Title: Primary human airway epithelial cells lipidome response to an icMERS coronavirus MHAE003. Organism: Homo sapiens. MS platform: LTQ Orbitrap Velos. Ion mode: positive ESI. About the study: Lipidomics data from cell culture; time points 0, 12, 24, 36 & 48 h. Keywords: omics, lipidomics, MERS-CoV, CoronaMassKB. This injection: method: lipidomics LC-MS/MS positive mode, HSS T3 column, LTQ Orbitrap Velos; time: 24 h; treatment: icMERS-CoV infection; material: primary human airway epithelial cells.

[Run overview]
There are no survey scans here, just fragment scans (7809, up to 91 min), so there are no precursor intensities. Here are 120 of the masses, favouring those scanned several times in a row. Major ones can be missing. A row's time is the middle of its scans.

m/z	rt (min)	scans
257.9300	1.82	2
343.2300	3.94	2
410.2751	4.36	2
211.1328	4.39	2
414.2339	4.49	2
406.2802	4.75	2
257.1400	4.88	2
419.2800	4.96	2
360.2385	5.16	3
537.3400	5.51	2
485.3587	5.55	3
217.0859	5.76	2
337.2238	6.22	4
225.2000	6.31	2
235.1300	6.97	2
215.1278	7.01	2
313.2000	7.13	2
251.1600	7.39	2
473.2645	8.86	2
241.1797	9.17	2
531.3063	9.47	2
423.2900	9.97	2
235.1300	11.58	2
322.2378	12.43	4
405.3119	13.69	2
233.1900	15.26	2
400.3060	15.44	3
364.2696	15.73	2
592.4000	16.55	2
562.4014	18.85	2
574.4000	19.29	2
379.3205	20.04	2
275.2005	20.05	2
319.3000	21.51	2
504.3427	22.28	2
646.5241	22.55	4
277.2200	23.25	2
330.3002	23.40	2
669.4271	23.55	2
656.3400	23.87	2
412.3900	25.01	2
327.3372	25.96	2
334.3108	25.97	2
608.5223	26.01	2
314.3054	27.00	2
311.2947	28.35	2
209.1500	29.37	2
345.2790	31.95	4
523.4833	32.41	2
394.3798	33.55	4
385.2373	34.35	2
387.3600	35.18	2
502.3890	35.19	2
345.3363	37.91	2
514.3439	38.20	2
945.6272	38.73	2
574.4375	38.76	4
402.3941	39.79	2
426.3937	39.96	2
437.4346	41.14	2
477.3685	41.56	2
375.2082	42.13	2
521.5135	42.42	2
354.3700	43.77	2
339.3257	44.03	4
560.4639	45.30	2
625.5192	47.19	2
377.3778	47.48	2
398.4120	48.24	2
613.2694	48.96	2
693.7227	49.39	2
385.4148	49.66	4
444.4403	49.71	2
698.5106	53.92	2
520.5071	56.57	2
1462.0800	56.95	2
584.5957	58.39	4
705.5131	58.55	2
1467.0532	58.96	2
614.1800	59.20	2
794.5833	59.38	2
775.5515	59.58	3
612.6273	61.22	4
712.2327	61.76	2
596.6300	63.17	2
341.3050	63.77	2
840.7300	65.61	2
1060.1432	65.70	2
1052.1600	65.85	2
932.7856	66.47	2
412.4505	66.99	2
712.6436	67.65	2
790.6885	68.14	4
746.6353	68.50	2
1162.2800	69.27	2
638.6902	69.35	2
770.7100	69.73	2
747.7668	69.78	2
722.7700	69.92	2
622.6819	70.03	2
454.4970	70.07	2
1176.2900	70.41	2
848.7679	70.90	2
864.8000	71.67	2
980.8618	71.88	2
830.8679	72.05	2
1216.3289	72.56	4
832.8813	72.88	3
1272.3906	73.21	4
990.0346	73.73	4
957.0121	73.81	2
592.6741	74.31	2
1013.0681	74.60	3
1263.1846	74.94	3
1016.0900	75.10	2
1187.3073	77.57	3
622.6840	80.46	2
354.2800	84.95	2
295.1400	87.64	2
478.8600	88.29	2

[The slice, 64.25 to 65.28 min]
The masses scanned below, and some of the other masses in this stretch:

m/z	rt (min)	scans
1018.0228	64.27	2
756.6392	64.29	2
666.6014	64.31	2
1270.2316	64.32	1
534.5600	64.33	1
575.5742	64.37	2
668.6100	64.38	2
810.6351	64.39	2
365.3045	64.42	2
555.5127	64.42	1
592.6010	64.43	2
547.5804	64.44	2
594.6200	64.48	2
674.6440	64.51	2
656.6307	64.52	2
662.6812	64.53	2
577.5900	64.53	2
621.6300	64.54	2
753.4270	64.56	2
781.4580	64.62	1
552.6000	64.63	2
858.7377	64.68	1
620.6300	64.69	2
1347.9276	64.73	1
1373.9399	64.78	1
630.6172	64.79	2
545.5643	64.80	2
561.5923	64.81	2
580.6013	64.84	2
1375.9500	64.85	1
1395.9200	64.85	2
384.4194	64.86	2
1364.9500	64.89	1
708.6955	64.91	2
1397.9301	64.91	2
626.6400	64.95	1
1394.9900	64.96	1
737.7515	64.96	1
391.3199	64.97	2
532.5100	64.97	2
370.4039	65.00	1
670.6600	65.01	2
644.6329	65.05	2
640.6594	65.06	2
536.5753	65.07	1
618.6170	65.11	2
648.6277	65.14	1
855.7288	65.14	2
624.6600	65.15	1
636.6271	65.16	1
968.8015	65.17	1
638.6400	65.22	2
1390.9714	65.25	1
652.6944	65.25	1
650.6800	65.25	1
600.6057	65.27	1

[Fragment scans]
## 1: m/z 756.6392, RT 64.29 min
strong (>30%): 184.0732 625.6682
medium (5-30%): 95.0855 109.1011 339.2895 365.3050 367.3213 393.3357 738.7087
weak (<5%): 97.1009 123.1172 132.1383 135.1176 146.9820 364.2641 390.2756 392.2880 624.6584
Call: Small ions: 109.1011 C8H13+, 95.0855 C7H11+.

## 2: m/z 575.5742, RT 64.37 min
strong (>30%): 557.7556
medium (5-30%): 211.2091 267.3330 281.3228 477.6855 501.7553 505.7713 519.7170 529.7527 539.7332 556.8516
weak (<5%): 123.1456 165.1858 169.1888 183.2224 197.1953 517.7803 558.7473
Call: The ion is C39H75O2+. This ion alone may not settle the call.

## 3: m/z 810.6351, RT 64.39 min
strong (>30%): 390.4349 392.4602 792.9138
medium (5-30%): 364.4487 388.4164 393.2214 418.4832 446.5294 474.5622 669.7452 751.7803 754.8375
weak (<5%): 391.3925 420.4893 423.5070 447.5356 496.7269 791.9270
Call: The ion is C47H89NO7P+. This scan alone may not settle the call. Some main peaks are unassigned, so the spectrum may be mixed.

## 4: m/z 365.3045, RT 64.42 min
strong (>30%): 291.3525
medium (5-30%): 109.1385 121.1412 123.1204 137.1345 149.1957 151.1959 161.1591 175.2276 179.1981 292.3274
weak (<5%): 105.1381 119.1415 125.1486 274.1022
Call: Tentative composition C23H41O3+. This scan alone may not settle the call.

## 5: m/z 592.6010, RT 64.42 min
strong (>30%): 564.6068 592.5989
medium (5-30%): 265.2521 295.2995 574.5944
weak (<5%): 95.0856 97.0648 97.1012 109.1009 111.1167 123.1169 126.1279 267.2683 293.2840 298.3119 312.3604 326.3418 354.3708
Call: The ion is C39H78NO2+.
Annotated peaks:
- m/z 592.5989 C39H78NO2+ precursor
- m/z 574.5944 C39H76NO+ loss of H2O
- m/z 564.6068 C38H78NO+ loss of CO
- m/z 354.3708 C23H48NO+
- m/z 326.3418 C21H44NO+
- m/z 312.3604 C21H46N+
- m/z 298.3119 C19H40NO+
- m/z 295.2995 C20H39O+
- m/z 293.2840 C20H37O+
- m/z 267.2683 C18H35O+
- m/z 265.2521 C18H33O+
- m/z 126.1279 C8H16N+
- m/z 123.1169 C9H15+
- m/z 111.1167 C8H15+
- m/z 109.1009 C8H13+
- m/z 97.1012 C7H13+
- m/z 97.0648 C6H9O+
- m/z 95.0856 C7H11+

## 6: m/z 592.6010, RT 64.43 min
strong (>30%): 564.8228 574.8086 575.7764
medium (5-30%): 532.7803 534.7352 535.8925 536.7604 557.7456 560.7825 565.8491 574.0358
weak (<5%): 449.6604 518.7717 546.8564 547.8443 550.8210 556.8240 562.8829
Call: The ion is C39H78NO2+. This scan alone may not settle the call.

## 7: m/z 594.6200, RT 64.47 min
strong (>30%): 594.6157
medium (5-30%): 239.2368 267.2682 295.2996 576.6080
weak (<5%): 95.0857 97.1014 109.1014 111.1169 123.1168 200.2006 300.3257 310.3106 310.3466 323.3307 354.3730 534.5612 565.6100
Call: Losses from the precursor: H2O to 576.6080. Tentative formulas, best first: C39H80NO2+ 0.87. Top candidate: [M+H]+ of C39H79NO2. Under C39H80NO2+: fragment formulas: 576.6080 C39H78NO+, 534.5612 C36H72NO+, 354.3730 C23H48NO+, 323.3307 C22H43O+, 310.3466 C21H44N+, 310.3106 C20H40NO+, 300.3257 C19H42NO+, 295.2996 C20H39O+, 267.2682 C18H35O+, 239.2368 C16H31O+, 200.2006 C12H26NO+, 123.1168 C9H15+, 111.1169 C8H15+, 109.1014 C8H13+, 97.1014 C7H13+, 95.0857 C7H11+.

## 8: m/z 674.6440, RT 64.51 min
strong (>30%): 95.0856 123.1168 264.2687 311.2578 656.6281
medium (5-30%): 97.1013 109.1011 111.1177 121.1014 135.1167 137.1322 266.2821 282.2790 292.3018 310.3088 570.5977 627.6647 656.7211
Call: The fragments point to ceramide: Cer 18:1;O2/26:2, C44H83NO3, [M+H]+.
Annotated peaks:
- m/z 570.5977 C40H76N+
- m/z 311.2578 C19H35O3+
- m/z 310.3088 C20H40NO+
- m/z 292.3018 C20H38N+
- m/z 282.2790 C18H36NO+
- m/z 264.2687 C18H34N+
- m/z 137.1322 C10H17+
- m/z 135.1167 C10H15+
- m/z 123.1168 C9H15+
- m/z 121.1014 C9H13+
- m/z 111.1177 C8H15+
- m/z 109.1011 C8H13+
- m/z 97.1013 C7H13+
- m/z 95.0856 C7H11+

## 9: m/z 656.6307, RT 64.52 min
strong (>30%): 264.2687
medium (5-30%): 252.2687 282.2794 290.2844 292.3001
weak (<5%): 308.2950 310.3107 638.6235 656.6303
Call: Comes out with scan 8, and together they fit one molecule, C44H83NO3, as [M+H]+ there and [M+H-H2O]+ here. That would make the ion C44H82NO2+.
Annotated peaks:
- m/z 656.6303 C44H82NO2+ precursor
- m/z 292.3001 C20H38N+
- m/z 290.2844 C20H36N+
- m/z 282.2794 C18H36NO+
- m/z 264.2687 C18H34N+
- m/z 252.2687 C17H34N+

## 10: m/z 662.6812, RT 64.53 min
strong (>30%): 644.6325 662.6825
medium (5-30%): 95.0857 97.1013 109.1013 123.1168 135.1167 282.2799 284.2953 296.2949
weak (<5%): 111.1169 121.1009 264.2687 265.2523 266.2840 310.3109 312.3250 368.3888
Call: Likely inorganic or metal-containing ion. This scan alone may not settle the call.

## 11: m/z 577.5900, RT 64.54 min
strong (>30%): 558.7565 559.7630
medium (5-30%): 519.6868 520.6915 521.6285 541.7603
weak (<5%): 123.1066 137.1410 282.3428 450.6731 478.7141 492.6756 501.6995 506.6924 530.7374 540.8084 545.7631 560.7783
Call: Tentative composition C39H77O2+. This scan alone may not settle the call.

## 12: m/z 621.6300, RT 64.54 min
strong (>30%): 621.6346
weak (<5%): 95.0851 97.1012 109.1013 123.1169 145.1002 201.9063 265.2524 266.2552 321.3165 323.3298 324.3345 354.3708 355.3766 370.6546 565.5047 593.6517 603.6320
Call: Small ions: 123.1169 C9H15+, 109.1013 C8H13+, 97.1012 C7H13+, 95.0851 C7H11+.

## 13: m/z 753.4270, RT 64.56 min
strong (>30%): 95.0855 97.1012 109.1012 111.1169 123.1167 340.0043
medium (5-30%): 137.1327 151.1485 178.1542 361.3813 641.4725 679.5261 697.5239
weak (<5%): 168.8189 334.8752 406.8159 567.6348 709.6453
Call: Small ions: 151.1485 C11H19+, 137.1327 C10H17+, 123.1167 C9H15+, 111.1169 C8H15+, 109.1012 C8H13+, 97.1012 C7H13+, 95.0855 C7H11+.

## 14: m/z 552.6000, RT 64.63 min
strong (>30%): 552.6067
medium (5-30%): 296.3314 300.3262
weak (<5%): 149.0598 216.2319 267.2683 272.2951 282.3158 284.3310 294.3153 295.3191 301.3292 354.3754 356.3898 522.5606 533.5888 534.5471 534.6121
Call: Likely inorganic or metal-containing ion. This scan alone may not settle the call.

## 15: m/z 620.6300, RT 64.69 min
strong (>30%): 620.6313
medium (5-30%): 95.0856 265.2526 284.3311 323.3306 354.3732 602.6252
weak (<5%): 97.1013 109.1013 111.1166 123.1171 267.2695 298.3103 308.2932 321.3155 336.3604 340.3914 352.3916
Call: Tentative formulas, best first: C41H82NO2+ 0.58. Under C41H82NO2+: assigned ions: 602.6252 C41H80NO+, 354.3732 C23H48NO+, 352.3916 C24H50N+, 336.3604 C23H46N+, 323.3306 C22H43O+, 321.3155 C22H41O+, 308.2932 C20H38NO+, 298.3103 C19H40NO+, 284.3311 C19H42N+, 267.2695 C18H35O+, 265.2526 C18H33O+, 123.1171 C9H15+, 111.1166 C8H15+, 109.1013 C8H13+, 97.1013 C7H13+, 95.0856 C7H11+.

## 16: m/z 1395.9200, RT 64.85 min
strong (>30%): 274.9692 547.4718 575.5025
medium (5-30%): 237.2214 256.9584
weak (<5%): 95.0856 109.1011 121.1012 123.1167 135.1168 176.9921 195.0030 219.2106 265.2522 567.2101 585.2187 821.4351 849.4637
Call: Likely formula C75H138O17P2 ([M+Na]+, ion C75H138NaO17P2+). Class: Glycerophospholipids.
Annotated peaks:
- m/z 274.9692 C3H10NaO9P2+
- m/z 256.9584 C3H8NaO8P2+
- m/z 237.2214 C16H29O+
- m/z 121.1012 C9H13+
- m/z 95.0856 C7H11+

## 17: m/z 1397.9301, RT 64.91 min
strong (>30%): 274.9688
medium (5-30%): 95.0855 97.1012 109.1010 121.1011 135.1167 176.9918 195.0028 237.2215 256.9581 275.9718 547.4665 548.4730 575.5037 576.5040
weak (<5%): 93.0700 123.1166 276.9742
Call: A weak lead: CL 66:4, C75H138O17P2, [M+Na]+. The selected precursor is its M+2 isotope peak.

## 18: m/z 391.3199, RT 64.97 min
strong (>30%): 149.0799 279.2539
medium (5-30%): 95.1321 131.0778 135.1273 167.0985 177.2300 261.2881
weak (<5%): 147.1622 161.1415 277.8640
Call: The ion is C25H43O3+. This scan alone may not settle the call. Some main peaks are unassigned, so the spectrum may be mixed.

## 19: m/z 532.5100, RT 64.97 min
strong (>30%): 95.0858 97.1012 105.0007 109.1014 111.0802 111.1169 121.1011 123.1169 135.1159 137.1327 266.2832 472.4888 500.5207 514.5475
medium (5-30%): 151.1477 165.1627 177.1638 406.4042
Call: Losses from the precursor: C2H4O2 to 472.4888. Small ions: 151.1477 C11H19+, 137.1327 C10H17+, 123.1169 C9H15+, 121.1011 C9H13+, 111.1169 C8H15+, 109.1014 C8H13+, 97.1012 C7H13+, 95.0858 C7H11+.

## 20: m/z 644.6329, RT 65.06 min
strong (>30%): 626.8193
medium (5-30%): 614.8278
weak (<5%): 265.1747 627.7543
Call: The ion is C43H82NO2+. This scan alone may not settle the call. Some main peaks are unassigned, so the spectrum may be mixed.

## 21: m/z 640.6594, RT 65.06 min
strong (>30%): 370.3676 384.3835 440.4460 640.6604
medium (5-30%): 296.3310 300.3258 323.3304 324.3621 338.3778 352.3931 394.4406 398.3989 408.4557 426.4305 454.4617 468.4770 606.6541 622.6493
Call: Tentative composition C41H86NO3+.
Annotated peaks:
- m/z 640.6604 C41H86NO3+ precursor
- m/z 622.6493 C41H84NO2+ loss of H2O
- m/z 468.4770 C30H62NO2+
- m/z 454.4617 C29H60NO2+
- m/z 440.4460 C28H58NO2+
- m/z 426.4305 C27H56NO2+
- m/z 408.4557 C28H58N+
- m/z 398.3989 C25H52NO2+
- m/z 394.4406 C27H56N+
- m/z 384.3835 C24H50NO2+
- m/z 370.3676 C23H48NO2+
- m/z 352.3931 C24H50N+
- m/z 338.3778 C23H48N+
- m/z 324.3621 C22H46N+
- m/z 323.3304 C22H43O+
- m/z 300.3258 C19H42NO+
- m/z 296.3310 C20H42N+

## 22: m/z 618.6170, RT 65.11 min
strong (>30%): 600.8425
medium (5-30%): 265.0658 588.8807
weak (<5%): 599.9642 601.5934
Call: The ion is C41H80NO2+. This scan alone may not settle the call. Some main peaks are unassigned, so the spectrum may be mixed.

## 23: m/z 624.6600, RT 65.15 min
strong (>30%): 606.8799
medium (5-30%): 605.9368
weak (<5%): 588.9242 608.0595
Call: Likely inorganic or metal-containing ion. This scan alone may not settle the call.

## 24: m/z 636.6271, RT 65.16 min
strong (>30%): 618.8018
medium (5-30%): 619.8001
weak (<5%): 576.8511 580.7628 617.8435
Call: Tentative composition C41H82NO3+.

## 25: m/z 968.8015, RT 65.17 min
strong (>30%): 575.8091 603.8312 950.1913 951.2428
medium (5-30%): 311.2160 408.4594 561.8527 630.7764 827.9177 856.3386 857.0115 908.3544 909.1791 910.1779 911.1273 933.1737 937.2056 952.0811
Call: Tentative composition C57H111NO8P+. This scan alone may not settle the call. Some main peaks are unassigned, so the spectrum may be mixed.

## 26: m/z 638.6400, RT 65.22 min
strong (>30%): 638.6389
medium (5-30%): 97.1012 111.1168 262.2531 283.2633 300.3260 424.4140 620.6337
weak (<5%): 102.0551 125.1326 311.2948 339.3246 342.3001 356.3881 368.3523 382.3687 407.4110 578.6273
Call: Losses from the precursor: H2O to 620.6337. Small ions: 125.1326 C9H17+, 111.1168 C8H15+, 102.0551 C4H8NO2+, 97.1012 C7H13+. Tentative formulas, best first: C41H84NO3+ 0.40.

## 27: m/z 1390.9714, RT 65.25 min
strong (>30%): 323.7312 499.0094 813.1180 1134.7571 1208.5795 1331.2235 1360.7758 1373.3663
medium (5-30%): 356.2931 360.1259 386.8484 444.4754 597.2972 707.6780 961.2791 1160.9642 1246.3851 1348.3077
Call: Tentative composition C75H142NO17P2+. This ion alone may not settle the call. Some main peaks are unassigned, so the spectrum may be mixed.

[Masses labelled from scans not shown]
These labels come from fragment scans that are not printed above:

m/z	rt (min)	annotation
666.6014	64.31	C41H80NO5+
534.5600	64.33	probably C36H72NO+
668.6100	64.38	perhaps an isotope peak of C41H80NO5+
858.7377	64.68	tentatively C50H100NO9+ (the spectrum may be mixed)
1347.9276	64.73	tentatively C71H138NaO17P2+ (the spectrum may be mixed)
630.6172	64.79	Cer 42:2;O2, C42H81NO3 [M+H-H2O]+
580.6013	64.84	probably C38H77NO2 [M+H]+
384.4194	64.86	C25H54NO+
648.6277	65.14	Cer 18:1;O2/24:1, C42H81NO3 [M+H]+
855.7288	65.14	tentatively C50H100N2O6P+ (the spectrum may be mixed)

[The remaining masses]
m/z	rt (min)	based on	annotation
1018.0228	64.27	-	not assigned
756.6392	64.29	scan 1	not assigned
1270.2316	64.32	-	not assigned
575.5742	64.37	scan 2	probably C39H75O2+
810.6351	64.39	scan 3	probably C47H89NO7P+ (the spectrum may be mixed)
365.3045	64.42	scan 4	tentatively C23H41O3+
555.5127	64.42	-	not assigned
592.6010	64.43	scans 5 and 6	C39H78NO2+
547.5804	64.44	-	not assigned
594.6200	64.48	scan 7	not assigned
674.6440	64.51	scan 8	Cer 18:1;O2/26:2, C44H83NO3 [M+H]+
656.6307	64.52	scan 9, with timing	probably [M+H-H2O]+ of the molecule that gives 674.6440 (Cer 18:1;O2/26:2)
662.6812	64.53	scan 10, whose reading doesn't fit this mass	not assigned
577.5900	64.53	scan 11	tentatively C39H77O2+
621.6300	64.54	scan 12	not assigned
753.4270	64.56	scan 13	not assigned
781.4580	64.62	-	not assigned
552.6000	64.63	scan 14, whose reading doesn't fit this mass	not assigned
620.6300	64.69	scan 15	not assigned
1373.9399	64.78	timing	probably [M+H]+ of the molecule that gives 1395.9200 (C75H138O17P2)
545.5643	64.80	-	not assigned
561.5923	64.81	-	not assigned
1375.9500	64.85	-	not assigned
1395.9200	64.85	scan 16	probably C75H138O17P2 [M+Na]+
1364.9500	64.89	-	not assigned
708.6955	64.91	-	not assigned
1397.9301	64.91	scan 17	perhaps an isotope peak of C75H138NaO17P2+
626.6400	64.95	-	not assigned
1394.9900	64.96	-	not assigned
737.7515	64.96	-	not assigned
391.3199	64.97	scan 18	probably C25H43O3+ (the spectrum may be mixed)
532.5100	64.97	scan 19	not assigned
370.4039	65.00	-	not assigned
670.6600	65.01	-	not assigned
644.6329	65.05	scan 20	probably C43H82NO2+ (the spectrum may be mixed)
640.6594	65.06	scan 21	tentatively C41H86NO3+
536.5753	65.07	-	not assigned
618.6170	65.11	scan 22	probably C41H80NO2+ (the spectrum may be mixed)
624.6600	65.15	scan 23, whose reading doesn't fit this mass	not assigned
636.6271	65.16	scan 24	tentatively C41H82NO3+
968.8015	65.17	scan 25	tentatively C57H111NO8P+ (the spectrum may be mixed)
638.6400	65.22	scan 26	not assigned
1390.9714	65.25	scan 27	tentatively C75H142NO17P2+ (the spectrum may be mixed)
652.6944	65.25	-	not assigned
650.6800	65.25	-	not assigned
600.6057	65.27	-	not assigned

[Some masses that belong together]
- At 64.51 min, 2 masses probably come from one molecule, Cer 18:1;O2/26:2 (C44H83NO3): 674.6440 [M+H]+ and 656.6307 [M+H-H2O]+.
- At 64.85 min, 2 masses probably come from one molecule, C75H138O17P2: 1395.9200 [M+Na]+ and 1373.9399 [M+H]+.